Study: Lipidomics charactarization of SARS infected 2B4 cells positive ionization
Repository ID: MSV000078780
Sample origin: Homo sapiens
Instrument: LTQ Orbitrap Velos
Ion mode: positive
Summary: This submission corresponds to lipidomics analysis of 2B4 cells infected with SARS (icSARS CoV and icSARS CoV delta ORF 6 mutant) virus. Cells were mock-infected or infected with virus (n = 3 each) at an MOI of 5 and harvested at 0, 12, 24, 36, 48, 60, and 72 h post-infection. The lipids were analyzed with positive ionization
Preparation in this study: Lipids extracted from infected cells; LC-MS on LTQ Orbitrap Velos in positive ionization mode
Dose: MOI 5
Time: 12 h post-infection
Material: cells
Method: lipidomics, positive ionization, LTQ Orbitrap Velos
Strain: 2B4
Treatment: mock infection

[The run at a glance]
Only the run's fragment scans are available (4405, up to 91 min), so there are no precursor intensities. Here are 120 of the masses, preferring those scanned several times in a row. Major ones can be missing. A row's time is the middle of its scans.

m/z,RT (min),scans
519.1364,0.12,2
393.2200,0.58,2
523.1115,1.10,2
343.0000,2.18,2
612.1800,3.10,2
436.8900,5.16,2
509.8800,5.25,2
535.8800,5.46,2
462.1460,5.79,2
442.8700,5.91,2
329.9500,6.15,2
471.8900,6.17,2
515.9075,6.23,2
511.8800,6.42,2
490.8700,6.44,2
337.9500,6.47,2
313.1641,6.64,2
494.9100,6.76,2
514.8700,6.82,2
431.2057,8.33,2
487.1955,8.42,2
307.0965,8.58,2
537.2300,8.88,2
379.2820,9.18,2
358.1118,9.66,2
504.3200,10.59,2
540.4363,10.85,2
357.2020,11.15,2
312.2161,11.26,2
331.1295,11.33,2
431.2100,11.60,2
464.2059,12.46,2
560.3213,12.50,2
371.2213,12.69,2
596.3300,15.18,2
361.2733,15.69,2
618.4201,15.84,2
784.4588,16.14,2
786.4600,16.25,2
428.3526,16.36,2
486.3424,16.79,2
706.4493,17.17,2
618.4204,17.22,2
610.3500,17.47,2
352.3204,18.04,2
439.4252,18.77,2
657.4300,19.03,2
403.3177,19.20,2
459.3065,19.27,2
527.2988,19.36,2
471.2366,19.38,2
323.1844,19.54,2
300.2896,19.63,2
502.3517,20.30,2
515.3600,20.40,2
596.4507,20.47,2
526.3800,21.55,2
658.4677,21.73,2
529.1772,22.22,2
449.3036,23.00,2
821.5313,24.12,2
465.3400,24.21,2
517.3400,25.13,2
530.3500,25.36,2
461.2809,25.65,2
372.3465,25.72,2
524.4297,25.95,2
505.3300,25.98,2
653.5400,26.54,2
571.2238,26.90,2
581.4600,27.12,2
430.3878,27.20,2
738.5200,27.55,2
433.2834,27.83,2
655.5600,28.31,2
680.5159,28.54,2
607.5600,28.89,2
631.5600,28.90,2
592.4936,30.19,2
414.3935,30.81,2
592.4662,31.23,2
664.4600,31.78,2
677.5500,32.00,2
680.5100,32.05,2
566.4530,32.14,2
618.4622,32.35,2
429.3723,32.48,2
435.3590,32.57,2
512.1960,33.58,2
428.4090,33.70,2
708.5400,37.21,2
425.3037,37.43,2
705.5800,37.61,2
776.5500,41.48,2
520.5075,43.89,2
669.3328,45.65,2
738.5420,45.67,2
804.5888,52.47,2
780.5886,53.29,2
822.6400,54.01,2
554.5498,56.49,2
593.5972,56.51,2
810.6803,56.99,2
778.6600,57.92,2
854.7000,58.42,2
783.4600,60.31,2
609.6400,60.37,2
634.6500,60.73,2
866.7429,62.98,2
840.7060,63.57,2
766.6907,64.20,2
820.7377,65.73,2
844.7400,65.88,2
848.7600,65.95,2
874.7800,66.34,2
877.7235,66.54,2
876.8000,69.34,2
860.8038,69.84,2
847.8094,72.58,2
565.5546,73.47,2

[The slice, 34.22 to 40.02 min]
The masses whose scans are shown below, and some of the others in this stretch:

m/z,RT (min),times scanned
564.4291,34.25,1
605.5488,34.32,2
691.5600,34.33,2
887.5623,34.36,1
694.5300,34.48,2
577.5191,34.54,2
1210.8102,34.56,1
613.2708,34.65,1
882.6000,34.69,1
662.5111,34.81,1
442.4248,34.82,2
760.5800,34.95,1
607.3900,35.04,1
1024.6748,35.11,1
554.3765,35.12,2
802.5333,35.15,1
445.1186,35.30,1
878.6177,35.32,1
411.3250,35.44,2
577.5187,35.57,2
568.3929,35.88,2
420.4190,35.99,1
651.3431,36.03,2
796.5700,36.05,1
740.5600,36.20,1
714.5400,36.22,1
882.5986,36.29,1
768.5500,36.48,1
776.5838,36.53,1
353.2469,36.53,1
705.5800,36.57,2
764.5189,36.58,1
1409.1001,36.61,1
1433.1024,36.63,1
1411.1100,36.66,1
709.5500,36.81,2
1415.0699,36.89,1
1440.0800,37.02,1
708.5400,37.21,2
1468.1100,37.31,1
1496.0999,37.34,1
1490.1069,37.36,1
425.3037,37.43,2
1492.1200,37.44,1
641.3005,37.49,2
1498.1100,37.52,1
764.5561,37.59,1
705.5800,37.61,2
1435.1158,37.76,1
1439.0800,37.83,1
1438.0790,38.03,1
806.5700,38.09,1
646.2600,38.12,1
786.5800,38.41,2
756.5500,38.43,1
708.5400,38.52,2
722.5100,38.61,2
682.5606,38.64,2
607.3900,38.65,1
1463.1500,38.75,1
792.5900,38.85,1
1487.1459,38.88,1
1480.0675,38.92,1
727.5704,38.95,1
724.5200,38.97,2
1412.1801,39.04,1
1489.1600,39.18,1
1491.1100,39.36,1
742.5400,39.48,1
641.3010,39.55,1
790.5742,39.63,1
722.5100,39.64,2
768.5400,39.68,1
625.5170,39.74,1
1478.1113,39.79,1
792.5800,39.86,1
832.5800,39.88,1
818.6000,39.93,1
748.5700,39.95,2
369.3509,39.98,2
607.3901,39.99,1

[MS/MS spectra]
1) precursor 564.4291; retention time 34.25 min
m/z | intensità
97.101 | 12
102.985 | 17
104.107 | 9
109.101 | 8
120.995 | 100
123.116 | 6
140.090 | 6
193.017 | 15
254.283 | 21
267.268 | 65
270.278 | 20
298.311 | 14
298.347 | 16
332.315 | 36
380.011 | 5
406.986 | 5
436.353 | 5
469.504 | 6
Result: Candidate ion formulas, none certain: C30H62NO6S+, score 0.59. Under C30H62NO6S+: assigned ions: 332.315 C19H42NO3+, 298.347 C20H44N+, 298.311 C19H40NO+, 270.278 C17H36NO+, 267.268 C18H35O+, 193.017 C6H9O5S+, 123.116 C9H15+, 120.995 C3H5O3S+, 109.101 C8H13+, 104.107 C5H14NO+, 102.985 C3H3O2S+, 97.101 C7H13+.

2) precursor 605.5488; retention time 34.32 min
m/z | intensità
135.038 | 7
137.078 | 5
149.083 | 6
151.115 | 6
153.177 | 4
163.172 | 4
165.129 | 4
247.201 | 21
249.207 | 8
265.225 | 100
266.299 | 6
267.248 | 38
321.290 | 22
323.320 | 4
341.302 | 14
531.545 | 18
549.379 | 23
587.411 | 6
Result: Composition C39H73O4+; not identified further. A better scan would help confirm this. Some main peaks are unassigned, so the spectrum may be mixed.

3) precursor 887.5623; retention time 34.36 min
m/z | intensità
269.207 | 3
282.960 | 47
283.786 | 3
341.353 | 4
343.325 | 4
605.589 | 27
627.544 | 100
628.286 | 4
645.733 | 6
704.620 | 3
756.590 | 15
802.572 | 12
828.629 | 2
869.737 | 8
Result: Tentative composition C47H84O13P+. A better scan would help confirm this.

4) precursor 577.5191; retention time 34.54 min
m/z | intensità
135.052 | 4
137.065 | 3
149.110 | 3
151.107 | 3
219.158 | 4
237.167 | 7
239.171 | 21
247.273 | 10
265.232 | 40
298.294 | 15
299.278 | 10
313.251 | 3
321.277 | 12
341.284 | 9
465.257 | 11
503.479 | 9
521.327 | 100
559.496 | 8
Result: Tentative composition C37H69O4+. A better scan would help confirm this. Some main peaks are unassigned, so the spectrum may be mixed.

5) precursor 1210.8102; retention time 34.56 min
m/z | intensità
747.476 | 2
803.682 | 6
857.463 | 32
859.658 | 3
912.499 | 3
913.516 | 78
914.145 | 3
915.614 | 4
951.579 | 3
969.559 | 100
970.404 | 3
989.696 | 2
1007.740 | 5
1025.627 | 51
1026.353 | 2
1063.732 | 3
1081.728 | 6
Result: Ion C61H109N11NaO12+, likely [M+Na]+ of C61H109N11O12; structure open. A better scan would help confirm this.
Structure candidates for C61H109N11O12 [M+Na]+, most likely first: Cyclosporin B, CC=CCC(C)C(O)C1C(=O)NC(C)C(=O)N(C)CC(=O)N(C)C(CC(C)C)C(=O)NC(C(C)C)C(=O)N(C)C(CC(C)C)C(=O)NC(C)C(=O)NC(C)C(=O)N(C)C(CC(C)C)C(=O)N(C)C(CC(C)C)C(=O)N(C)C(C(C)C)C(=O)N1C 9% | Cyclosporin E, CC=CCC(C)C(O)C1C(=O)NC(CC)C(=O)N(C)CC(=O)N(C)C(CC(C)C)C(=O)NC(C(C)C)C(=O)N(C)C(CC(C)C)C(=O)NC(C)C(=O)NC(C)C(=O)N(C)C(CC(C)C)C(=O)N(C)C(CC(C)C)C(=O)NC(C(C)C)C(=O)N1C 6% | cyclosporin A metabolite M21, CC=CCC(C)C(O)C1C(=O)NC(CC)C(=O)N(C)CC(=O)NC(CC(C)C)C(=O)NC(C(C)C)C(=O)N(C)C(CC(C)C)C(=O)NC(C)C(=O)NC(C)C(=O)N(C)C(CC(C)C)C(=O)N(C)C(CC(C)C)C(=O)N(C)C(C(C)C)C(=O)N1C 4% | not listed 81%
Peak formulas, by exact mass: 913.516 C44H72N7NaO12+• | 969.559 C47H78N8NaO12+ | 1025.627 C51H86N8NaO12+

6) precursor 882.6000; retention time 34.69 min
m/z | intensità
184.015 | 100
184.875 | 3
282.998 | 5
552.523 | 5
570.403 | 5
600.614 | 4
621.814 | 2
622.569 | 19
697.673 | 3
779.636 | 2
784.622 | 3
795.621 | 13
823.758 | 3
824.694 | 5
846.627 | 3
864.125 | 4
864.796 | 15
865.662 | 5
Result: Ion C52H85NO8P+, likely [M+H]+ of C52H84NO8P; structure open. Class: Glycerophospholipids.
Peak formulas, by exact mass: 184.015 C7H7NO3P+

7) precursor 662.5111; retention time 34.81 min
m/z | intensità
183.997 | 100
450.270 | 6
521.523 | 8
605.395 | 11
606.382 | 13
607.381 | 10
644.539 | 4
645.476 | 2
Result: Tentative composition C36H73NO7P+. A better scan would help confirm this. Some main peaks are unassigned, so the spectrum may be mixed.

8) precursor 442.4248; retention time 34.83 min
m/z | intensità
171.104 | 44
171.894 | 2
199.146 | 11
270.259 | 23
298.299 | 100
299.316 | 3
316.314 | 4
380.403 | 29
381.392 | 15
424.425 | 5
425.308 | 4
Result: Composition C27H56NO3+; not identified further. A better scan would help confirm this. Some main peaks are unassigned, so the spectrum may be mixed.

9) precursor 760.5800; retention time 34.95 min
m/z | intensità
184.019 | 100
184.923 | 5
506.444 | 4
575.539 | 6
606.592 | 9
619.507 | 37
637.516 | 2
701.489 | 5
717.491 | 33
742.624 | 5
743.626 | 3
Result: Tentative composition C42H83NO8P+. A better scan would help confirm this. Some main peaks are unassigned, so the spectrum may be mixed.

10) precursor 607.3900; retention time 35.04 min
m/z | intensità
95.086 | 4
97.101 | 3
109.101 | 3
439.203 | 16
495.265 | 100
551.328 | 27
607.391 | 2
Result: Ion C38H56O4P+, likely [M+H]+ of C38H55O4P; structure open.
Structure candidates for C38H55O4P [M+H]+, most likely first: CC(C)(C)c1ccc(OP(=O)(Oc2ccc(C(C)(C)C)cc2C(C)(C)C)Oc2ccc(C(C)(C)C)cc2C(C)(C)C)cc1 (in silico) 16% | (2-tert-butylphenyl) bis(2,4-ditert-butylphenyl) phosphate, CC(C)(C)c1ccc(OP(=O)(Oc2ccccc2C(C)(C)C)Oc2ccc(C(C)(C)C)cc2C(C)(C)C)c(C(C)(C)C)c1 4% | not listed 80%
Peak formulas, by exact mass: 95.086 C7H11+ | 439.203 C26H32O4P+ | 495.265 C30H40O4P+ | 551.328 C34H48O4P+ | 607.391 precursor

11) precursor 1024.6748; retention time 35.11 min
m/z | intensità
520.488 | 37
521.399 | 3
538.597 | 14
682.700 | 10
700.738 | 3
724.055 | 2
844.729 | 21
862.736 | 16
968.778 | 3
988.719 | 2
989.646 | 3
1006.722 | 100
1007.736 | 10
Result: Tentative composition C52H98NO18+. A better scan would help confirm this. Some main peaks are unassigned, so the spectrum may be mixed.

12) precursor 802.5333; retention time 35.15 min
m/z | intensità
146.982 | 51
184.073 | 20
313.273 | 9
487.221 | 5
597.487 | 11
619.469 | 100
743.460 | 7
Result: Ion C44H78NNaO8P+, likely [M+Na]+ of C44H78NO8P; structure open.
Peak formulas, by exact mass: 146.982 C2H5NaO4P+ | 313.273 C19H37O3+ | 487.221 C25H37NaO6P+ | 743.460 C41H69NaO8P+

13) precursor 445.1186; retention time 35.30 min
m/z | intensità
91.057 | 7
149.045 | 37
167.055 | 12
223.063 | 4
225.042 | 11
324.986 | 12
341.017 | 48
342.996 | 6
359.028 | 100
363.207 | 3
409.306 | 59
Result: Reads as siloxane background ion.

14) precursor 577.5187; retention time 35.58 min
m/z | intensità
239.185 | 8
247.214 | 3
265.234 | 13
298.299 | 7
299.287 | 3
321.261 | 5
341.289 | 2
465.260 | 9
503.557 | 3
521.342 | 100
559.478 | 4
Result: Tentative composition C37H69O4+. A better scan would help confirm this. Some main peaks are unassigned, so the spectrum may be mixed.

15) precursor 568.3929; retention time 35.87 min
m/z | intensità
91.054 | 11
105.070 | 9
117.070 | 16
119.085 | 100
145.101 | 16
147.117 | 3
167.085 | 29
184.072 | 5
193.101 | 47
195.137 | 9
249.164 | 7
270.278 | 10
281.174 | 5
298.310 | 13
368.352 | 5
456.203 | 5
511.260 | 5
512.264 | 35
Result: Fragments with one fitting formula: 145.101 C11H13+, 119.085 C9H11+, 117.070 C9H9+, 105.070 C8H9+, 91.054 C7H7+.

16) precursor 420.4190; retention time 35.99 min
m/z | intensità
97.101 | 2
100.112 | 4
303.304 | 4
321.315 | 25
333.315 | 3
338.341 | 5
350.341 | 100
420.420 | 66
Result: Ion C28H54NO+, likely [M+H]+ of C28H53NO; structure open.
Peak formulas, by exact mass: 321.315 C22H41O+ | 338.341 C22H44NO+ | 350.341 C23H44NO+ | 420.420 precursor

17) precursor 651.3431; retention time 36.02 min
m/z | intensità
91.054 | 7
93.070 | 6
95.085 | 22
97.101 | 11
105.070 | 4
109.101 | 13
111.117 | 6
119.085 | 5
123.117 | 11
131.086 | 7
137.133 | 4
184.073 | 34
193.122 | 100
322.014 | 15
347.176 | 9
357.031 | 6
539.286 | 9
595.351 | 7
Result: Fragments with one fitting formula: 131.086 C10H11+, 123.117 C9H15+, 119.085 C9H11+, 111.117 C8H15+, 109.101 C8H13+, 97.101 C7H13+, 95.085 C7H11+, 93.070 C7H9+, 91.054 C7H7+.

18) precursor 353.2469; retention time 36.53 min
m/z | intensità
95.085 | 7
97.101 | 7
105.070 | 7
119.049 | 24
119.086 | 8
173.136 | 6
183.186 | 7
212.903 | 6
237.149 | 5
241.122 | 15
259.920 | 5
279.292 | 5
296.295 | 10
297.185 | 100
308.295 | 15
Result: Composition C24H33O2+; not identified further.
Peak formulas, by exact mass: 95.085 C7H11+ | 97.101 C7H13+ | 105.070 C8H9+ | 119.049 C8H7O+ | 119.086 C9H11+ | 241.122 C16H17O2+ | 297.185 C20H25O2+

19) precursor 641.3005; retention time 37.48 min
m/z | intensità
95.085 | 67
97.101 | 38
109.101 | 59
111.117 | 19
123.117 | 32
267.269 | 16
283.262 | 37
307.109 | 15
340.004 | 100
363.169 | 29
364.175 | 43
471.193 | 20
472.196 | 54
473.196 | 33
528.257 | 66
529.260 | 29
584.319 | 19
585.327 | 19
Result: Fragments with one fitting formula: 123.117 C9H15+, 111.117 C8H15+, 109.101 C8H13+, 97.101 C7H13+, 95.085 C7H11+.

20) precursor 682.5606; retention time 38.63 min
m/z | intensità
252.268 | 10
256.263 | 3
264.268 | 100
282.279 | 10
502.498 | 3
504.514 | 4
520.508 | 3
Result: Probably HexCer 34:1;O2, C40H77NO8, as [M+H-H2O]+.
Peak formulas, by exact mass: 252.268 C17H34N+ | 264.268 C18H34N+ | 282.279 C18H36NO+ | 504.514 C34H66NO+

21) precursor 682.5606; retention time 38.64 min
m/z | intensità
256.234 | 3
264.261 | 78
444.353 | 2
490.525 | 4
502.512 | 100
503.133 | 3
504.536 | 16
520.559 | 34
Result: Reads as inorganic or metal-containing ion.

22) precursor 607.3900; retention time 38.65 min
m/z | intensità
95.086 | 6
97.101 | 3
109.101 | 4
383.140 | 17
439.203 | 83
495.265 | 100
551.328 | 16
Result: Ion C38H56O4P+, likely [M+H]+ of C38H55O4P; structure open. Class: Organic phosphoric acids and derivatives.
Structure candidates for C38H55O4P [M+H]+, most likely first: CC(C)(C)c1ccc(OP(=O)(Oc2ccc(C(C)(C)C)cc2C(C)(C)C)Oc2ccc(C(C)(C)C)cc2C(C)(C)C)cc1 (in silico) 16% | (2-tert-butylphenyl) bis(2,4-ditert-butylphenyl) phosphate, CC(C)(C)c1ccc(OP(=O)(Oc2ccccc2C(C)(C)C)Oc2ccc(C(C)(C)C)cc2C(C)(C)C)c(C(C)(C)C)c1 4% | not listed 80%
Peak formulas, by exact mass: 95.086 C7H11+ | 383.140 C22H24O4P+ | 439.203 C26H32O4P+ | 495.265 C30H40O4P+ | 551.328 C34H48O4P+

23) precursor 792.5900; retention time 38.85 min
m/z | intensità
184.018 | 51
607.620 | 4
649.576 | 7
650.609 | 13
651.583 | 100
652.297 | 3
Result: Tentative composition C46H83NO7P+. A better scan would help confirm this.
Peak formulas, by exact mass: 650.609 C41H80NO4+ | 651.583 C41H80O3P+

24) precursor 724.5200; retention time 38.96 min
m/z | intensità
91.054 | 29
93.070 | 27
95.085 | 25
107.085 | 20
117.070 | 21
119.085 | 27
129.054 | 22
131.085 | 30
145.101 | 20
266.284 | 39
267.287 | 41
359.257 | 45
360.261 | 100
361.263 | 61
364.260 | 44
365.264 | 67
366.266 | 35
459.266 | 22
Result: Fragments with one fitting formula: 145.101 C11H13+, 131.085 C10H11+, 119.085 C9H11+, 117.070 C9H9+, 107.085 C8H11+, 95.085 C7H11+, 93.070 C7H9+, 91.054 C7H7+. Possible markers: 91.054 (benzyl or tropylium).

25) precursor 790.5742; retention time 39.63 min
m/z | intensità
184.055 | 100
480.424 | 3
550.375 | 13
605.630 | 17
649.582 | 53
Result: Tentative composition C46H81NO7P+. A better scan would help confirm this. Some main peaks are unassigned, so the spectrum may be mixed.

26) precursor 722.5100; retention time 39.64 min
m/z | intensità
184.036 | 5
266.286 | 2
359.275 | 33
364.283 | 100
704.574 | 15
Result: Composition C41H73NO7P+; not identified further. Class: Glycerophospholipids. A better scan would help confirm this.
Peak formulas, by exact mass: 184.036 C4H11NO5P+ | 364.283 C22H38NO3+

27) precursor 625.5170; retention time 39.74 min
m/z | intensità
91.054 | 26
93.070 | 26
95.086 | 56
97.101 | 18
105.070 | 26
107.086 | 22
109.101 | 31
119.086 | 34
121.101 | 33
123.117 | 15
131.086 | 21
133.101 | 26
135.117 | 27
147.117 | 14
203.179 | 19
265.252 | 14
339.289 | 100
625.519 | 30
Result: Composition C41H69O4+; not identified further. Class: Glycerolipids.
Peak formulas, by exact mass: 91.054 C7H7+ | 93.070 C7H9+ | 95.086 C7H11+ | 97.101 C7H13+ | 105.070 C8H9+ | 107.086 C8H11+ | 109.101 C8H13+ | 119.086 C9H11+ | 121.101 C9H13+ | 123.117 C9H15+ | 131.086 C10H11+ | 133.101 C10H13+ | 135.117 C10H15+ | 147.117 C11H15+ | 203.179 C15H23+ | 265.252 C18H33O+ | 339.289 C21H39O3+ | 625.519 precursor

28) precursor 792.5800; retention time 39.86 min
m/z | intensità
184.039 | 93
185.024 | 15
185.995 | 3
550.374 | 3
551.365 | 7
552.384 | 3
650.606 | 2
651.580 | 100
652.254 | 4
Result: Tentative composition C46H81NO7P+. The selected precursor is its M+2 isotope peak.

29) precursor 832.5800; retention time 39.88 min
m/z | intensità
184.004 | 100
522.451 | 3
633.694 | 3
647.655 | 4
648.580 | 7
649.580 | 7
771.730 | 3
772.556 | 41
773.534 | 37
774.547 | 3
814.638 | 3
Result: Tentatively the lipid PC 38:4 (C46H84NO8P, [M+Na]+). Another ion of the same compound would help confirm this.
Peak formulas, by exact mass: 773.534 C43H77NNaO7P+•

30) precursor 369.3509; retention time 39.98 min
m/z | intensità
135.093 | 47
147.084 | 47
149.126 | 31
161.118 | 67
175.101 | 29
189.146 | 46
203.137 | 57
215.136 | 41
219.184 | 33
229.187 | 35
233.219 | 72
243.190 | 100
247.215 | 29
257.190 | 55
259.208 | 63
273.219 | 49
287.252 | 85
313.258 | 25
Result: Composition C27H45+; not identified further. A better scan would help confirm this. Some main peaks are unassigned, so the spectrum may be mixed.

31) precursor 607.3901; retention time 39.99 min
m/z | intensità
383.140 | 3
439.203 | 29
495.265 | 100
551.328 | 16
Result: Ion C38H56O4P+, likely [M+H]+ of C38H55O4P; structure open. Class: Organic phosphoric acids and derivatives.
Structure candidates for C38H55O4P [M+H]+, most likely first: CC(C)(C)c1ccc(OP(=O)(Oc2ccc(C(C)(C)C)cc2C(C)(C)C)Oc2ccc(C(C)(C)C)cc2C(C)(C)C)cc1 (in silico) 16% | (2-tert-butylphenyl) bis(2,4-ditert-butylphenyl) phosphate, CC(C)(C)c1ccc(OP(=O)(Oc2ccccc2C(C)(C)C)Oc2ccc(C(C)(C)C)cc2C(C)(C)C)c(C(C)(C)C)c1 4% | not listed 80%
Peak formulas, by exact mass: 439.203 C26H32O4P+ | 495.265 C30H40O4P+ | 551.328 C34H48O4P+

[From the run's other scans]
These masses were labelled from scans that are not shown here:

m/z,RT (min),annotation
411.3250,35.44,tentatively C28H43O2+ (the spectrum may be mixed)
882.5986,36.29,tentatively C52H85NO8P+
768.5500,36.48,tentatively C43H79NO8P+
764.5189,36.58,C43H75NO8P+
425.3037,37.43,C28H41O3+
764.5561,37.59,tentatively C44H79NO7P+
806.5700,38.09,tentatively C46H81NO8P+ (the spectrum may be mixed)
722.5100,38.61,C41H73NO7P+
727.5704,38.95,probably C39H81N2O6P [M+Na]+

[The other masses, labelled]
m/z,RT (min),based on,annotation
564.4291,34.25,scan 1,unknown
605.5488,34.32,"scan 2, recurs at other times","probably C39H73O4+ (the spectrum may be mixed) (perhaps background, or a peak's tail)"
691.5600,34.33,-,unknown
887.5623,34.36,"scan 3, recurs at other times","tentatively C47H84O13P+ (perhaps background, or a peak's tail)"
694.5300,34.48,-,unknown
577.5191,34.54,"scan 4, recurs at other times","tentatively C37H69O4+ (the spectrum may be mixed) (perhaps background, or a peak's tail)"
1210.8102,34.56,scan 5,probably C61H109N11O12 [M+Na]+
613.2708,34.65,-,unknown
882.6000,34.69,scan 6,probably C52H84NO8P [M+H]+
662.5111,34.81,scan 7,tentatively C36H73NO7P+ (the spectrum may be mixed)
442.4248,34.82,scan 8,probably C27H56NO3+ (the spectrum may be mixed)
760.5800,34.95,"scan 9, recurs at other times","tentatively C42H83NO8P+ (the spectrum may be mixed) (perhaps background, or a peak's tail)"
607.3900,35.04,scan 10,probably C38H55O4P [M+H]+
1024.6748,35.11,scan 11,tentatively C52H98NO18+ (the spectrum may be mixed)
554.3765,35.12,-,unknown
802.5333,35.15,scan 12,probably C44H78NO8P [M+Na]+
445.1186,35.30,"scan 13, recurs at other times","probably a siloxane background ion (perhaps background, or a peak's tail)"
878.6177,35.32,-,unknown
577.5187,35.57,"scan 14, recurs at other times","tentatively C37H69O4+ (the spectrum may be mixed) (perhaps background, or a peak's tail)"
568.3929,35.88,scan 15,unknown
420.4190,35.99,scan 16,probably C28H53NO [M+H]+
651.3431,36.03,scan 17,unknown
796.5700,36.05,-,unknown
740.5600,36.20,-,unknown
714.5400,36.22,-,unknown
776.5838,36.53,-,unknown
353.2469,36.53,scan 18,C24H33O2+
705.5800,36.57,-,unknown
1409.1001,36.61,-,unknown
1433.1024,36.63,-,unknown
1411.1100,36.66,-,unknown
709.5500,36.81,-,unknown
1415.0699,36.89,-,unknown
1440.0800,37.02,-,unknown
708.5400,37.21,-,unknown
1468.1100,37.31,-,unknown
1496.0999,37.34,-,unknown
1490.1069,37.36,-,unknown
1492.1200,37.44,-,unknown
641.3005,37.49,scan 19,unknown
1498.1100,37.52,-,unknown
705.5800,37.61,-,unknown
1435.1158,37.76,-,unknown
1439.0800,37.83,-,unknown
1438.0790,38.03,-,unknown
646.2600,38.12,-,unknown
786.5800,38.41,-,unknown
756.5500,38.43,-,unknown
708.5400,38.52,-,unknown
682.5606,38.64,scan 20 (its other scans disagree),"likely HexCer 34:1;O2, C40H77NO8 [M+H-H2O]+"
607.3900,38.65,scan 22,probably C38H55O4P [M+H]+
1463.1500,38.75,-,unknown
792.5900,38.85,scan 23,tentatively C46H83NO7P+
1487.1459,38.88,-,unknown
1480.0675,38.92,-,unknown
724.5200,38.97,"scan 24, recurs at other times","unknown (perhaps background, or a peak's tail)"
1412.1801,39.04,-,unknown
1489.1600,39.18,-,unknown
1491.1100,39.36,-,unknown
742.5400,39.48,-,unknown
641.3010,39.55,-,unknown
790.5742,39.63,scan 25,tentatively C46H81NO7P+ (the spectrum may be mixed)
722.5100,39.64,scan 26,probably C41H73NO7P+
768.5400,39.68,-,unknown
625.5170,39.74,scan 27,C41H69O4+
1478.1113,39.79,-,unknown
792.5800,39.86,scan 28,perhaps an isotope peak of C46H81NO7P+
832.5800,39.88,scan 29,"tentatively PC 38:4, C46H84NO8P [M+Na]+"
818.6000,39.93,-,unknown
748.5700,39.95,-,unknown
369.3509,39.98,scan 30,probably C27H45+ (the spectrum may be mixed)
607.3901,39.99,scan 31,probably C38H55O4P [M+H]+